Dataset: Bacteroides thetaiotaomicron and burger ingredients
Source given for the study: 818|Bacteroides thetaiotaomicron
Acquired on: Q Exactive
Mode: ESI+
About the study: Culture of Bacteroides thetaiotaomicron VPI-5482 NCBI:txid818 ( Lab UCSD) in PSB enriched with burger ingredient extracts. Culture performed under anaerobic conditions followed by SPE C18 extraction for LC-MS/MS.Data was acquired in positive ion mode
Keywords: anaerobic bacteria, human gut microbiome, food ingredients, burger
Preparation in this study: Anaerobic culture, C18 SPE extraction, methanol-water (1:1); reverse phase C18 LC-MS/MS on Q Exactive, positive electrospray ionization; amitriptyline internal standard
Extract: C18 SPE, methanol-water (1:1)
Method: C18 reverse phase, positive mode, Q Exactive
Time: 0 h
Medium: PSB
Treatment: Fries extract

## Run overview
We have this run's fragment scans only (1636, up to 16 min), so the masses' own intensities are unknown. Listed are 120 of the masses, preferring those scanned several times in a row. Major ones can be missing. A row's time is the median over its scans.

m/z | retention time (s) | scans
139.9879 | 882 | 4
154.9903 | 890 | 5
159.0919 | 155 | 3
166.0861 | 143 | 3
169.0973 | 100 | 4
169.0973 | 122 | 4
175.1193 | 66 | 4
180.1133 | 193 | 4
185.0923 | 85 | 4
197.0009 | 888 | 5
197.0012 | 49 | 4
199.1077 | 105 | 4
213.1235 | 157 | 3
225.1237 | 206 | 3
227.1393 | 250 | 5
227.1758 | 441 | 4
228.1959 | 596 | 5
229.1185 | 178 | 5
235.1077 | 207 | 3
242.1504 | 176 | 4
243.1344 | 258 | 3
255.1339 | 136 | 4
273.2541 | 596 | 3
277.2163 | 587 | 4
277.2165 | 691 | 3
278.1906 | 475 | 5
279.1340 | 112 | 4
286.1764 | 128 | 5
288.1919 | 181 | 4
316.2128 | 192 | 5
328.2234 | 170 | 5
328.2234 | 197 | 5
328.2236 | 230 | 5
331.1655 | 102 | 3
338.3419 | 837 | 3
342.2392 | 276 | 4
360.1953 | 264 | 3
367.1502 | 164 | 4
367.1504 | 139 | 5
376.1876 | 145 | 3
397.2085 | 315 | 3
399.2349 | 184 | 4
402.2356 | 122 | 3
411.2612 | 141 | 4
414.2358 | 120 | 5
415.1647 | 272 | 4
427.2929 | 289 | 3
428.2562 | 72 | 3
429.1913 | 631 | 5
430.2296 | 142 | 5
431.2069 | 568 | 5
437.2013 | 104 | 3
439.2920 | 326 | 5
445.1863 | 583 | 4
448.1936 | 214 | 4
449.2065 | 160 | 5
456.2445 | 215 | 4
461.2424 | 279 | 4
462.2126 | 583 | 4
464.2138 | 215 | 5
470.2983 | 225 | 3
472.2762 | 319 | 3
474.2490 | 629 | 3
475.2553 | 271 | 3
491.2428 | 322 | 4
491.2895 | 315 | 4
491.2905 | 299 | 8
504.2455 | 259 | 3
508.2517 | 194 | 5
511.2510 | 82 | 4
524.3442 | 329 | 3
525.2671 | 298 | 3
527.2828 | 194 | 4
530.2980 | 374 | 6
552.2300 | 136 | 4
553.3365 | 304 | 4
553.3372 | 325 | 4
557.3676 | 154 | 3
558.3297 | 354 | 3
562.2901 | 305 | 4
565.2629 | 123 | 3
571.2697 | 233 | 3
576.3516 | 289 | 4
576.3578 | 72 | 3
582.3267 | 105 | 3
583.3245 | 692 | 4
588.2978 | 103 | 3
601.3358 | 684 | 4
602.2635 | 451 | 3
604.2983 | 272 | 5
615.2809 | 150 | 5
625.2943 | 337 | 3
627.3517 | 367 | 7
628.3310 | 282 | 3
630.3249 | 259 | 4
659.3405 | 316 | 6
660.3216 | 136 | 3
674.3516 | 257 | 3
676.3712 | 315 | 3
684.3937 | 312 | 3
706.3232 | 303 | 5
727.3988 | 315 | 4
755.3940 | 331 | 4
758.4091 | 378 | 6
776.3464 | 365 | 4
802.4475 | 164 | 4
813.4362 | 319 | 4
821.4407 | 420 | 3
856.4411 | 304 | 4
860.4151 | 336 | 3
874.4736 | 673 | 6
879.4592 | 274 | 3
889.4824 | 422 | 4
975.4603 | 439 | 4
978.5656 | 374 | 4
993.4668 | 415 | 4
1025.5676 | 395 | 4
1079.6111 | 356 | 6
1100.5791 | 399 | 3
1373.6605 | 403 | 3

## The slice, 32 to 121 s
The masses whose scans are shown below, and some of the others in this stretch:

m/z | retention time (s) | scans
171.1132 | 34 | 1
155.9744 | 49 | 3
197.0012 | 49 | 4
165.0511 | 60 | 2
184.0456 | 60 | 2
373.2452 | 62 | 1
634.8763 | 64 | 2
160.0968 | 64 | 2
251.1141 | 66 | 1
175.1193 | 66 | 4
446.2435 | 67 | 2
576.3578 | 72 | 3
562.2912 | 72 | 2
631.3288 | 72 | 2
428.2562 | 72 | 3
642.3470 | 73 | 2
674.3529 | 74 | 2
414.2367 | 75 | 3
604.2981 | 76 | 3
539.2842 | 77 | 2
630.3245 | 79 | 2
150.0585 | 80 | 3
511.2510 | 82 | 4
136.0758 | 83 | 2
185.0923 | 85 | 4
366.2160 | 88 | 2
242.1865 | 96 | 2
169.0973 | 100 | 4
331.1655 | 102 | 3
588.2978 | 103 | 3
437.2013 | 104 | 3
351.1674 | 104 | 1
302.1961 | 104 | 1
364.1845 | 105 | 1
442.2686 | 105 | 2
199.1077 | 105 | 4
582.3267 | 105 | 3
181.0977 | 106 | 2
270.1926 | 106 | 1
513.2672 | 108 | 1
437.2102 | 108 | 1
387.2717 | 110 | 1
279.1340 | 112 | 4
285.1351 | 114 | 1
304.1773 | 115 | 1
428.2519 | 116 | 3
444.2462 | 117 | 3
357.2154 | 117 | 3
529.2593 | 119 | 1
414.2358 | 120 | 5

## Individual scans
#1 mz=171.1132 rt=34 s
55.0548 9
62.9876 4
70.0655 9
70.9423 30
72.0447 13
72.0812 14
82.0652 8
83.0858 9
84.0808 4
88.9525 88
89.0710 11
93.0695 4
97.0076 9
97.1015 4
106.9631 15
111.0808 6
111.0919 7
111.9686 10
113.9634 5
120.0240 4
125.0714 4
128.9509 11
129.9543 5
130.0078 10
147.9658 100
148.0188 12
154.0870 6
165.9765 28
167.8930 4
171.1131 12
Ion formula probably C8H15N2O2+. Some main peaks are unassigned, so the spectrum may be mixed.

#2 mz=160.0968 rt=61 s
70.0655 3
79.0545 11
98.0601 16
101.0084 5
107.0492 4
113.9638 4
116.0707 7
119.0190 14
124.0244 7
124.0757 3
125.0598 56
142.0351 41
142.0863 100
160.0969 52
Ion formula C7H14NO3+; adduct and structure open.
Annotated peaks: 79.0545 C6H7+; 98.0601 C5H8NO+ loss of C2H6O2; 107.0492 C7H7O+ loss of 2 H2O + NH3; 116.0707 C5H10NO2+ loss of C2H4O; 125.0598 C7H9O2+ loss of H2O + NH3; 142.0863 C7H12NO2+ loss of H2O; 160.0969 C7H14NO3+ (precursor)

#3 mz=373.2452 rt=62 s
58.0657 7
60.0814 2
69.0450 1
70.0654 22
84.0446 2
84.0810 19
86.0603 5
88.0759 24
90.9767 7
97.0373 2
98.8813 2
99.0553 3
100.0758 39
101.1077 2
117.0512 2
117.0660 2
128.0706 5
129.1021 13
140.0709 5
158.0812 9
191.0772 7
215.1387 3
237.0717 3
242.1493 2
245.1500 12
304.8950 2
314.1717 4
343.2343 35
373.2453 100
Ion formula C17H33N4O5+; adduct and structure open.
Annotated peaks: 58.0657 C3H8N+; 60.0814 C3H10N+; 70.0654 C4H8N+; 84.0446 C4H6NO+; 84.0810 C5H10N+; 86.0603 C4H8NO+; 88.0759 C4H10NO+; 99.0553 C4H7N2O+; 100.0758 C5H10NO+; 101.1077 C5H13N2+; 117.0660 C4H9N2O2+; 128.0706 C6H10NO2+; 129.1021 C6H13N2O+; 140.0709 C7H10NO2+; 158.0812 C7H12NO3+; 191.0772 C5H11N4O4+ loss of C12H22O; 215.1387 C10H19N2O3+ loss of C7H14N2O2; 242.1493 C11H20N3O3+ loss of C6H13NO2; 245.1500 C11H21N2O4+ loss of C6H12N2O; 314.1717 C14H24N3O5+ loss of C3H9N; 343.2343 C16H31N4O4+ loss of CH2O; 373.2453 C17H33N4O5+ (precursor)

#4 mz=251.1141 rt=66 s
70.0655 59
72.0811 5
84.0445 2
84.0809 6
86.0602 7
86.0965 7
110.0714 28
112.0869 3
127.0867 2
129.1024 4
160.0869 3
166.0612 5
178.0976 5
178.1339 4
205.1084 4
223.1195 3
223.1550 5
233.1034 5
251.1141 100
C11H15N4O3+; most likely C11H14N4O3 as [M+H]+. No structure assigned. Class: Carboxylic acids and derivatives.
Annotated peaks: 70.0655 C4H8N+ loss of C7H7N3O3; 72.0811 C4H10N+ loss of C7H5N3O3; 84.0809 C5H10N+ loss of C6H5N3O3; 86.0602 C4H8NO+ loss of C7H7N3O2; 86.0965 C5H12N+ loss of C6H3N3O3; 110.0714 C5H8N3+ loss of C6H7NO3; 112.0869 C5H10N3+ loss of C6H5NO3; 160.0869 C9H10N3+ loss of C2H5NO3; 166.0612 C7H8N3O2+ loss of C4H7NO; 178.0976 C9H12N3O+ loss of C2H3NO2; 205.1084 C10H13N4O+ loss of CH2O2; 223.1195 C10H15N4O2+ loss of CO; 233.1034 C11H13N4O2+ loss of H2O; 251.1141 C11H15N4O3+ (precursor)

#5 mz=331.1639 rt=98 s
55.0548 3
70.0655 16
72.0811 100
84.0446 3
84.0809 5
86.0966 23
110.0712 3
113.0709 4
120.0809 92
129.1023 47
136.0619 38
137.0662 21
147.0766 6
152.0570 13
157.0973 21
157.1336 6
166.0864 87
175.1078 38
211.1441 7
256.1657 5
Ion formula probably C18H23N2O4+. This scan alone may not settle the call.
Annotated peaks: 70.0655 C4H8N+; 72.0811 C4H10N+; 84.0809 C5H10N+; 86.0966 C5H12N+; 113.0709 C5H9N2O+; 120.0809 C8H10N+; 129.1023 C6H13N2O+; 147.0766 C5H11N2O3+ loss of C13H12O; 157.0973 C7H13N2O2+ loss of C11H10O2; 157.1336 C8H17N2O+ loss of C10H6O3; 166.0864 C9H12NO2+ loss of C9H11NO2; 175.1078 C7H15N2O3+ loss of C11H8O; 211.1441 C11H19N2O2+ loss of C7H4O2

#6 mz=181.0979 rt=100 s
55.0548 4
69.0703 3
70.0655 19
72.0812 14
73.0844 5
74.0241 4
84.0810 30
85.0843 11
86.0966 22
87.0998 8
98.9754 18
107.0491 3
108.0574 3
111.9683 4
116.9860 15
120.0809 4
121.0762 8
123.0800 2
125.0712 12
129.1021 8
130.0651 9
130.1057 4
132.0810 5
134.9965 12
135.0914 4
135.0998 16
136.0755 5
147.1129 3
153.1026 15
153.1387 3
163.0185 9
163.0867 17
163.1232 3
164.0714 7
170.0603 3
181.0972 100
Ion formula probably C9H13N2O2+.
Annotated peaks: 55.0548 C4H7+ loss of C5H6N2O2; 69.0703 C5H9+ loss of C4H4N2O2; 70.0655 C4H8N+ loss of C5H5NO2; 72.0812 C4H10N+ loss of C5H3NO2; 74.0241 C2H4NO2+ loss of C7H9N; 84.0810 C5H10N+ loss of C4H3NO2; 107.0491 C7H7O+ loss of C2H6N2O; 108.0574 C7H8O+•; 120.0809 C8H10N+ loss of CH3NO2; 121.0762 C7H9N2+ loss of C2H4O2; 125.0712 C6H9N2O+ loss of C3H4O; 135.0914 C8H11N2+ loss of CH2O2; 136.0755 C8H10NO+ loss of CH3NO; 153.1026 C8H13N2O+ loss of CO; 163.0867 C9H11N2O+ loss of H2O; 164.0714 C9H10NO2+ loss of NH3; 181.0972 C9H13N2O2+ (precursor)

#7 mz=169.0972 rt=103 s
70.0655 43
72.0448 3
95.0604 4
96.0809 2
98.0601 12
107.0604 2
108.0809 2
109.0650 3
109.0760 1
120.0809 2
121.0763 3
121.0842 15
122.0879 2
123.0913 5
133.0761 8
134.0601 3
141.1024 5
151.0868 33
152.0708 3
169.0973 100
Tentatively Cyclo(-Ala-Pro), CC1N=C(O)C2CCCN2C1=O (C8H12N2O2, [M+H]+).
Annotated peaks: 70.0655 C4H8N+ loss of C4H5NO2; 72.0448 C3H6NO+ loss of C5H7NO; 95.0604 C5H7N2+ loss of C3H6O2; 98.0601 C5H8NO+ loss of C3H5NO; 107.0604 C6H7N2+ loss of C2H6O2; 108.0809 C7H10N+ loss of CH3NO2; 109.0650 C7H9O+ loss of CH4N2O; 121.0763 C7H9N2+ loss of CH4O2; 123.0913 C7H11N2+ loss of CH2O2; 133.0761 C8H9N2+ loss of 2 H2O; 134.0601 C8H8NO+ loss of H2O + NH3; 141.1024 C7H13N2O+ loss of CO; 151.0868 C8H11N2O+ loss of H2O; 152.0708 C8H10NO2+ loss of NH3; 169.0973 C8H13N2O2+ (precursor)
Possible structures for C8H12N2O2 [M+H]+ (probability): Cyclo(-Ala-Pro), CC1N=C(O)C2CCCN2C1=O (53%); N-ethenyl-N-[2-[ethenyl(formyl)amino]ethyl]formamide, C=CN(C=O)CCN(C=C)C=O (3%); 3-[2-[[(Z)-3-oxoprop-1-enyl]amino]ethylamino]prop-2-enal, O=CC=CNCCNC=CC=O (3%); something else (41%)

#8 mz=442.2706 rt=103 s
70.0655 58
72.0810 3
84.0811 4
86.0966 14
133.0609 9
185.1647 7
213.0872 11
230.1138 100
Ion formula probably C25H36N3O4+. The call may need more than this one scan.
Annotated peaks: 70.0655 C4H8N+; 84.0811 C5H10N+; 86.0966 C5H12N+; 133.0609 C4H9N2O3+; 185.1647 C10H21N2O+; 213.0872 C9H13N2O4+; 230.1138 C9H16N3O4+
Possible structures for C25H35N3O4 [M+H]+ (probability): O=C(CCc1ccccc1O)NCCCCNCCCNC(=O)CCc1ccccc1O (in silico) (10%); something else (90%)

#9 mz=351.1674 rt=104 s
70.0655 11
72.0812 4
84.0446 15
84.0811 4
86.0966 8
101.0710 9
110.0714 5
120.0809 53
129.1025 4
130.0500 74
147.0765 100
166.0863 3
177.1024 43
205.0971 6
Likely Gly-Phe-Gln, NCC(=O)NC(Cc1ccccc1)C(=O)NC(CCC(N)=O)C(=O)O or a close isomer (C16H22N4O5, [M+H]+). Class: Carboxylic acids and derivatives.
Annotated peaks: 70.0655 C4H8N+; 72.0812 C4H10N+; 84.0446 C4H6NO+; 84.0811 C5H10N+; 86.0966 C5H12N+; 101.0710 C4H9N2O+; 110.0714 C5H8N3+; 120.0809 C8H10N+; 129.1025 C6H13N2O+; 130.0500 C5H8NO3+; 147.0765 C5H11N2O3+; 177.1024 C10H13N2O+ loss of C6H10N2O4; 205.0971 C11H13N2O2+ loss of C5H10N2O3

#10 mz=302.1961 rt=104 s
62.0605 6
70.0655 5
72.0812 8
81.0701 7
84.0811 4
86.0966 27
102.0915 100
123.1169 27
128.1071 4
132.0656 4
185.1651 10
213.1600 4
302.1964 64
C15H28NO5+; most likely C15H27NO5 as [M+H]+. No structure assigned.
Annotated peaks: 62.0605 C2H8NO+; 70.0655 C4H8N+; 72.0812 C4H10N+; 81.0701 C6H9+; 86.0966 C5H12N+; 102.0915 C5H12NO+; 123.1169 C9H15+ loss of C6H13NO5; 128.1071 C7H14NO+ loss of C8H14O4; 302.1964 C15H28NO5+ (precursor)
Possible structures for C15H27NO5 [M+H]+ (probability): CC1(C)CC(OC(=O)CCC(=O)O)CC(C)(C)N1CCO (18%); CCON1C(C)(C)CC(OC(=O)CCC(=O)O)CC1(C)C (5%); something else (77%)

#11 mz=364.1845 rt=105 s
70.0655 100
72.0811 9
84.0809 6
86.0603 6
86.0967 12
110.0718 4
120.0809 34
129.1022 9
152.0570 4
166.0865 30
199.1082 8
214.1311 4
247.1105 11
By mass alone: 129.1022 C6H13N2O+, 120.0809 C8H10N+, 86.0967 C5H12N+, 86.0603 C4H8NO+, 84.0809 C5H10N+, 72.0811 C4H10N+, 70.0655 C4H8N+. Often a marker: 120.0809 (phenylalanine immonium), 70.0655 (proline immonium); isomers are possible. Formula: undetermined. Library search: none.

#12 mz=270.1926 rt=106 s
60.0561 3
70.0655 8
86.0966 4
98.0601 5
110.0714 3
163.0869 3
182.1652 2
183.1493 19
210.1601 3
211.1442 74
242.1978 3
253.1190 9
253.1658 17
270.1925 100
[M+H]+ of C12H23N5O2; a weak lead is cyclo(L-Leu-Arg), CC(C)CC1NC(=O)C(CCCNC(=N)N)NC1=O or something close to it. Class: Carboxylic acids and derivatives.
Annotated peaks: 70.0655 C4H8N+; 86.0966 C5H12N+ loss of C7H12N4O2; 98.0601 C5H8NO+ loss of C7H16N4O; 110.0714 C5H8N3+ loss of C7H16N2O2; 163.0869 C9H11N2O+; 183.1493 C10H19N2O+ loss of C2H5N3O; 210.1601 C11H20N3O+ loss of CH4N2O; 211.1442 C11H19N2O2+ loss of CH5N3; 253.1658 C12H21N4O2+ loss of NH3; 270.1925 C12H24N5O2+ (precursor)
Possible structures for C12H23N5O2 [M+H]+ (probability): cyclo(L-Leu-Arg), CC(C)CC1NC(=O)C(CCCNC(=N)N)NC1=O (36%); CCC(C)C1NC(=O)C(CCCNC(=N)N)NC1=O (in silico) (8%); something else (56%)

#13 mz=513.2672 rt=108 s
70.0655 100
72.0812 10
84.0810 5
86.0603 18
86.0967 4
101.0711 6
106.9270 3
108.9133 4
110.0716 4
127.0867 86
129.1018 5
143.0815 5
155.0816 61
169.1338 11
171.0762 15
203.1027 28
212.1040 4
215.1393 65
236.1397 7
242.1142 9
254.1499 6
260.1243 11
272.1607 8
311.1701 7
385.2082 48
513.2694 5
C22H37N6O8+; most likely C22H36N6O8 as [M+H]+. No structure assigned.
Annotated peaks: 70.0655 C4H8N+; 72.0812 C4H10N+; 84.0810 C5H10N+; 86.0603 C4H8NO+; 86.0967 C5H12N+; 101.0711 C4H9N2O+; 127.0867 C6H11N2O+; 129.1018 C6H13N2O+; 143.0815 C6H11N2O2+; 155.0816 C7H11N2O2+; 169.1338 C9H17N2O+; 171.0762 C7H11N2O3+; 203.1027 C8H15N2O4+; 215.1393 C10H19N2O3+; 236.1397 C12H18N3O2+; 242.1142 C10H16N3O4+; 254.1499 C12H20N3O3+; 260.1243 C10H18N3O5+; 272.1607 C12H22N3O4+; 311.1701 C13H27O8+; 385.2082 C17H29N4O6+ loss of C5H8N2O2; 513.2694 C22H37N6O8+ (precursor)
Possible structures for C22H36N6O8 [M+H]+ (probability): CC(C)C(NC(=O)C1CCCN1C(=O)CN)C(=O)NCC(=O)N1CCCC1C(=O)NC(CO)C(=O)O (15%); CC(NC(=O)C1CC(O)CN1C(=O)CNC(=O)C(NC(=O)C1CCCN1C(=O)CN)C(C)C)C(=O)O (in silico) (9%); something else (76%)

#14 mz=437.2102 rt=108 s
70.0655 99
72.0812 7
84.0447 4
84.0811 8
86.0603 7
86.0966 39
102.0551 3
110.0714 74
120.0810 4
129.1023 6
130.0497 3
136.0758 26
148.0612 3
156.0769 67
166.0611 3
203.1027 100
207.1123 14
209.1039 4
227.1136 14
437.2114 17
By mass alone: 156.0769 C6H10N3O2+, 136.0758 C8H10NO+, 129.1023 C6H13N2O+, 110.0714 C5H8N3+, 86.0966 C5H12N+, 86.0603 C4H8NO+, 84.0811 C5H10N+, 72.0812 C4H10N+, 70.0655 C4H8N+. Often a marker: 136.0758 (tyrosine immonium), 110.0714 (histidine immonium), 86.0966 (leucine or isoleucine immonium); isomers are possible. Formula: undetermined. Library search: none.

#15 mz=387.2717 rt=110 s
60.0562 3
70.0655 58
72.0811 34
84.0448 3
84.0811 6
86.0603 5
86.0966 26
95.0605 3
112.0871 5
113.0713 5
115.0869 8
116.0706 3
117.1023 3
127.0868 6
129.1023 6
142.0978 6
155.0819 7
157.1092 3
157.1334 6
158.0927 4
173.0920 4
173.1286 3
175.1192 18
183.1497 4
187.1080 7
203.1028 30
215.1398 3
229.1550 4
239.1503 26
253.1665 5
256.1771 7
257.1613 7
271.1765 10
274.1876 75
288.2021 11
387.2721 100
C17H35N6O4+; most likely C17H34N6O4 as [M+H]+. No structure assigned. Class: Polypeptides.
Annotated peaks: 70.0655 C4H8N+; 72.0811 C4H10N+; 84.0448 C4H6NO+; 84.0811 C5H10N+; 86.0603 C4H8NO+; 86.0966 C5H12N+; 112.0871 C5H10N3+; 113.0713 C5H9N2O+; 115.0869 C5H11N2O+; 116.0706 C5H10NO2+; 117.1023 C5H13N2O+; 127.0868 C6H11N2O+; 129.1023 C6H13N2O+; 142.0978 C6H12N3O+; 155.0819 C7H11N2O2+; 157.1334 C8H17N2O+; 158.0927 C6H12N3O2+; 173.0920 C7H13N2O3+; 175.1192 C6H15N4O2+; 183.1497 C10H19N2O+; 187.1080 C8H15N2O3+; 203.1028 C8H15N2O4+ loss of C9H20N4; 215.1398 C10H19N2O3+ loss of C7H16N4O; 229.1550 C11H21N2O3+ loss of C6H14N4O; 239.1503 C11H19N4O2+ loss of C6H16N2O2; 253.1665 C12H21N4O2+ loss of C5H14N2O2; 256.1771 C11H22N5O2+ loss of C6H13NO2; 257.1613 C11H21N4O3+ loss of C6H14N2O; 271.1765 C12H23N4O3+ loss of C5H12N2O; 274.1876 C11H24N5O3+ loss of C6H11NO; 288.2021 C12H26N5O3+ loss of C5H9NO; 387.2721 C17H35N6O4+ (precursor)
Possible structures for C17H34N6O4 [M+H]+ (probability): Val-Arg-Ile, CCC(C)C(NC(=O)C(CCCN=C(N)N)NC(=O)C(N)C(C)C)C(=O)O (11%); Val-Arg-Leu, CC(C)CC(NC(=O)C(CCCN=C(N)N)NC(=O)C(N)C(C)C)C(=O)O (6%); something else (83%)

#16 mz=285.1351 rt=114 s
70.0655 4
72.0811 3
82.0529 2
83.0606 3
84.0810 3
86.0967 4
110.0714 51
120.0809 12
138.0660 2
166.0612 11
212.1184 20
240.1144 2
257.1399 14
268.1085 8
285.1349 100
Likely CYCLO(-HIS-PHE), O=C1NC(Cc2cnc[nH]2)C(=O)NC1Cc1ccccc1 or a close isomer (C15H16N4O2, [M+H]+). Class: Carboxylic acids and derivatives.
Annotated peaks: 70.0655 C4H8N+; 72.0811 C4H10N+; 83.0606 C4H7N2+; 84.0810 C5H10N+; 86.0967 C5H12N+ loss of C10H5N3O2; 110.0714 C5H8N3+ loss of C10H9NO2; 120.0809 C8H10N+ loss of C7H7N3O2; 166.0612 C7H8N3O2+ loss of C8H9N; 212.1184 C13H14N3+ loss of C2H3NO2; 240.1144 C14H14N3O+ loss of CH3NO; 257.1399 C14H17N4O+ loss of CO; 268.1085 C15H14N3O2+ loss of NH3; 285.1349 C15H17N4O2+ (precursor)

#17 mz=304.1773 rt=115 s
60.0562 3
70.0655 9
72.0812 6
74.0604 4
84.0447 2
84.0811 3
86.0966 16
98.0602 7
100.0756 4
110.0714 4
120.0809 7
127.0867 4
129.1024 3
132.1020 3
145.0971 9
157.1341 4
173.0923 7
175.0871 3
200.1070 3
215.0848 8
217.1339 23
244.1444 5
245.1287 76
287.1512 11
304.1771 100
Likely N=C(N)NCCCC1NC(=O)C(Cc2ccccc2)NC1=O or a close isomer (C15H21N5O2, [M+H]+). Class: Carboxylic acids and derivatives.
Annotated peaks: 70.0655 C4H8N+; 72.0812 C4H10N+; 74.0604 C3H8NO+; 86.0966 C5H12N+; 98.0602 C5H8NO+; 100.0756 C5H10NO+; 110.0714 C5H8N3+ loss of C10H14N2O2; 120.0809 C8H10N+ loss of C7H12N4O2; 127.0867 C6H11N2O+ loss of C9H11N3O; 145.0971 C6H13N2O2+ loss of C9H9N3; 157.1341 C8H17N2O+ loss of C7H5N3O; 217.1339 C13H17N2O+ loss of C2H5N3O; 244.1444 C14H18N3O+ loss of CH4N2O; 245.1287 C14H17N2O2+ loss of CH5N3; 287.1512 C15H19N4O2+ loss of NH3; 304.1771 C15H22N5O2+ (precursor)

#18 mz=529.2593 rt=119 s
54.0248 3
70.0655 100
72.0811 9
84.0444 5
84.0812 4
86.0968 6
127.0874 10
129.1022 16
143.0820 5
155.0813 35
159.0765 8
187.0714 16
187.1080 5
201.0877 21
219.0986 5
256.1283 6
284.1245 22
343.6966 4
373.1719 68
C22H37N6O9+; most likely C22H36N6O9 as [M+H]+. No structure assigned.
Annotated peaks: 70.0655 C4H8N+; 72.0811 C4H10N+; 84.0444 C4H6NO+; 86.0968 C5H12N+; 127.0874 C6H11N2O+; 129.1022 C6H13N2O+; 143.0820 C6H11N2O2+; 155.0813 C7H11N2O2+; 159.0765 C6H11N2O3+; 187.0714 C7H11N2O4+; 187.1080 C8H15N2O3+; 284.1245 C12H18N3O5+; 373.1719 C15H25N4O7+ loss of C7H12N2O2

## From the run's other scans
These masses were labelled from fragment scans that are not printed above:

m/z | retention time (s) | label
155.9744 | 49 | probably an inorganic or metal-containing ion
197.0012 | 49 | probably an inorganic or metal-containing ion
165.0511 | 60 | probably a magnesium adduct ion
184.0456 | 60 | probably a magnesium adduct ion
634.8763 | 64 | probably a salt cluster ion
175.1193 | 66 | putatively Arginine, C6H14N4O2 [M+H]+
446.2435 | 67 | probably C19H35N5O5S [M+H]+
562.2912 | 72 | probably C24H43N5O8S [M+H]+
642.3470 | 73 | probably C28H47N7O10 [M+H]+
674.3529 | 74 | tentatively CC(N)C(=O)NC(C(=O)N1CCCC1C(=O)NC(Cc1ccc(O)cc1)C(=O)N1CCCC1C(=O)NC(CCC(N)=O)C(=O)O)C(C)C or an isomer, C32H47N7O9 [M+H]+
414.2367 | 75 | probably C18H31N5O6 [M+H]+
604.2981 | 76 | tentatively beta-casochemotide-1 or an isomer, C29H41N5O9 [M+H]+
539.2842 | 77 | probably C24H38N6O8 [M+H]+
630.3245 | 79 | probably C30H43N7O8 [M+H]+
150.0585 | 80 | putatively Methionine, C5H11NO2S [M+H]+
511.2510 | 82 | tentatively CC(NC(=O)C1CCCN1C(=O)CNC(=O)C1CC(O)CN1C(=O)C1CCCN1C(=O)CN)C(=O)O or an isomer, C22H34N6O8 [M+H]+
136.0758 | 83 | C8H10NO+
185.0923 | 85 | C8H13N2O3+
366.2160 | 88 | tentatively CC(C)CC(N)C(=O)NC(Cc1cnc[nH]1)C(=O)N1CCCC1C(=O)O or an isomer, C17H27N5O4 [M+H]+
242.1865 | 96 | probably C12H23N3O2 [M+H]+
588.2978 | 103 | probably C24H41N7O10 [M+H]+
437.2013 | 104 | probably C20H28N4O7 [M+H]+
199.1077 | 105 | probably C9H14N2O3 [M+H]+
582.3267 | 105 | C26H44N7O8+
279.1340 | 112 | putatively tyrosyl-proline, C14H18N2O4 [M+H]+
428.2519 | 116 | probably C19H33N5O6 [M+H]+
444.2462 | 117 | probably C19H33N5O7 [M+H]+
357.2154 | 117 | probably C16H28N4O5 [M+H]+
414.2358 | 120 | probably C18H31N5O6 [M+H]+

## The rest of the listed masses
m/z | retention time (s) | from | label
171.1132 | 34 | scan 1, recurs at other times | tentatively C8H15N2O2+ (the spectrum may be mixed) (perhaps background, or a peak's tail)
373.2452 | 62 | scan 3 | C17H33N4O5+
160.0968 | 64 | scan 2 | C7H14NO3+
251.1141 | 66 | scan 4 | probably C11H14N4O3 [M+H]+
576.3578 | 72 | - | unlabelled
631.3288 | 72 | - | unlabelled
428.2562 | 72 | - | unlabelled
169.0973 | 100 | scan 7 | tentatively Cyclo(-Ala-Pro), C8H12N2O2 [M+H]+
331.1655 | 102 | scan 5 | tentatively C18H23N2O4+
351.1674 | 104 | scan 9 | likely Gly-Phe-Gln or an isomer, C16H22N4O5 [M+H]+
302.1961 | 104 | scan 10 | probably C15H27NO5 [M+H]+
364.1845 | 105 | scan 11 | unlabelled
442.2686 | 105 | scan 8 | tentatively C25H36N3O4+
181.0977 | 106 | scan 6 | tentatively C9H13N2O2+
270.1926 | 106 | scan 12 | tentatively cyclo(L-Leu-Arg) or an isomer, C12H23N5O2 [M+H]+
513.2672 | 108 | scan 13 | probably C22H36N6O8 [M+H]+
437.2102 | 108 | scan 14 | unlabelled
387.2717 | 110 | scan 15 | probably C17H34N6O4 [M+H]+
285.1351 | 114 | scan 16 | likely CYCLO(-HIS-PHE) or an isomer, C15H16N4O2 [M+H]+
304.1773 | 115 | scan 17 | likely N=C(N)NCCCC1NC(=O)C(Cc2ccccc2)NC1=O or an isomer, C15H21N5O2 [M+H]+
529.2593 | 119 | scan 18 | probably C22H36N6O9 [M+H]+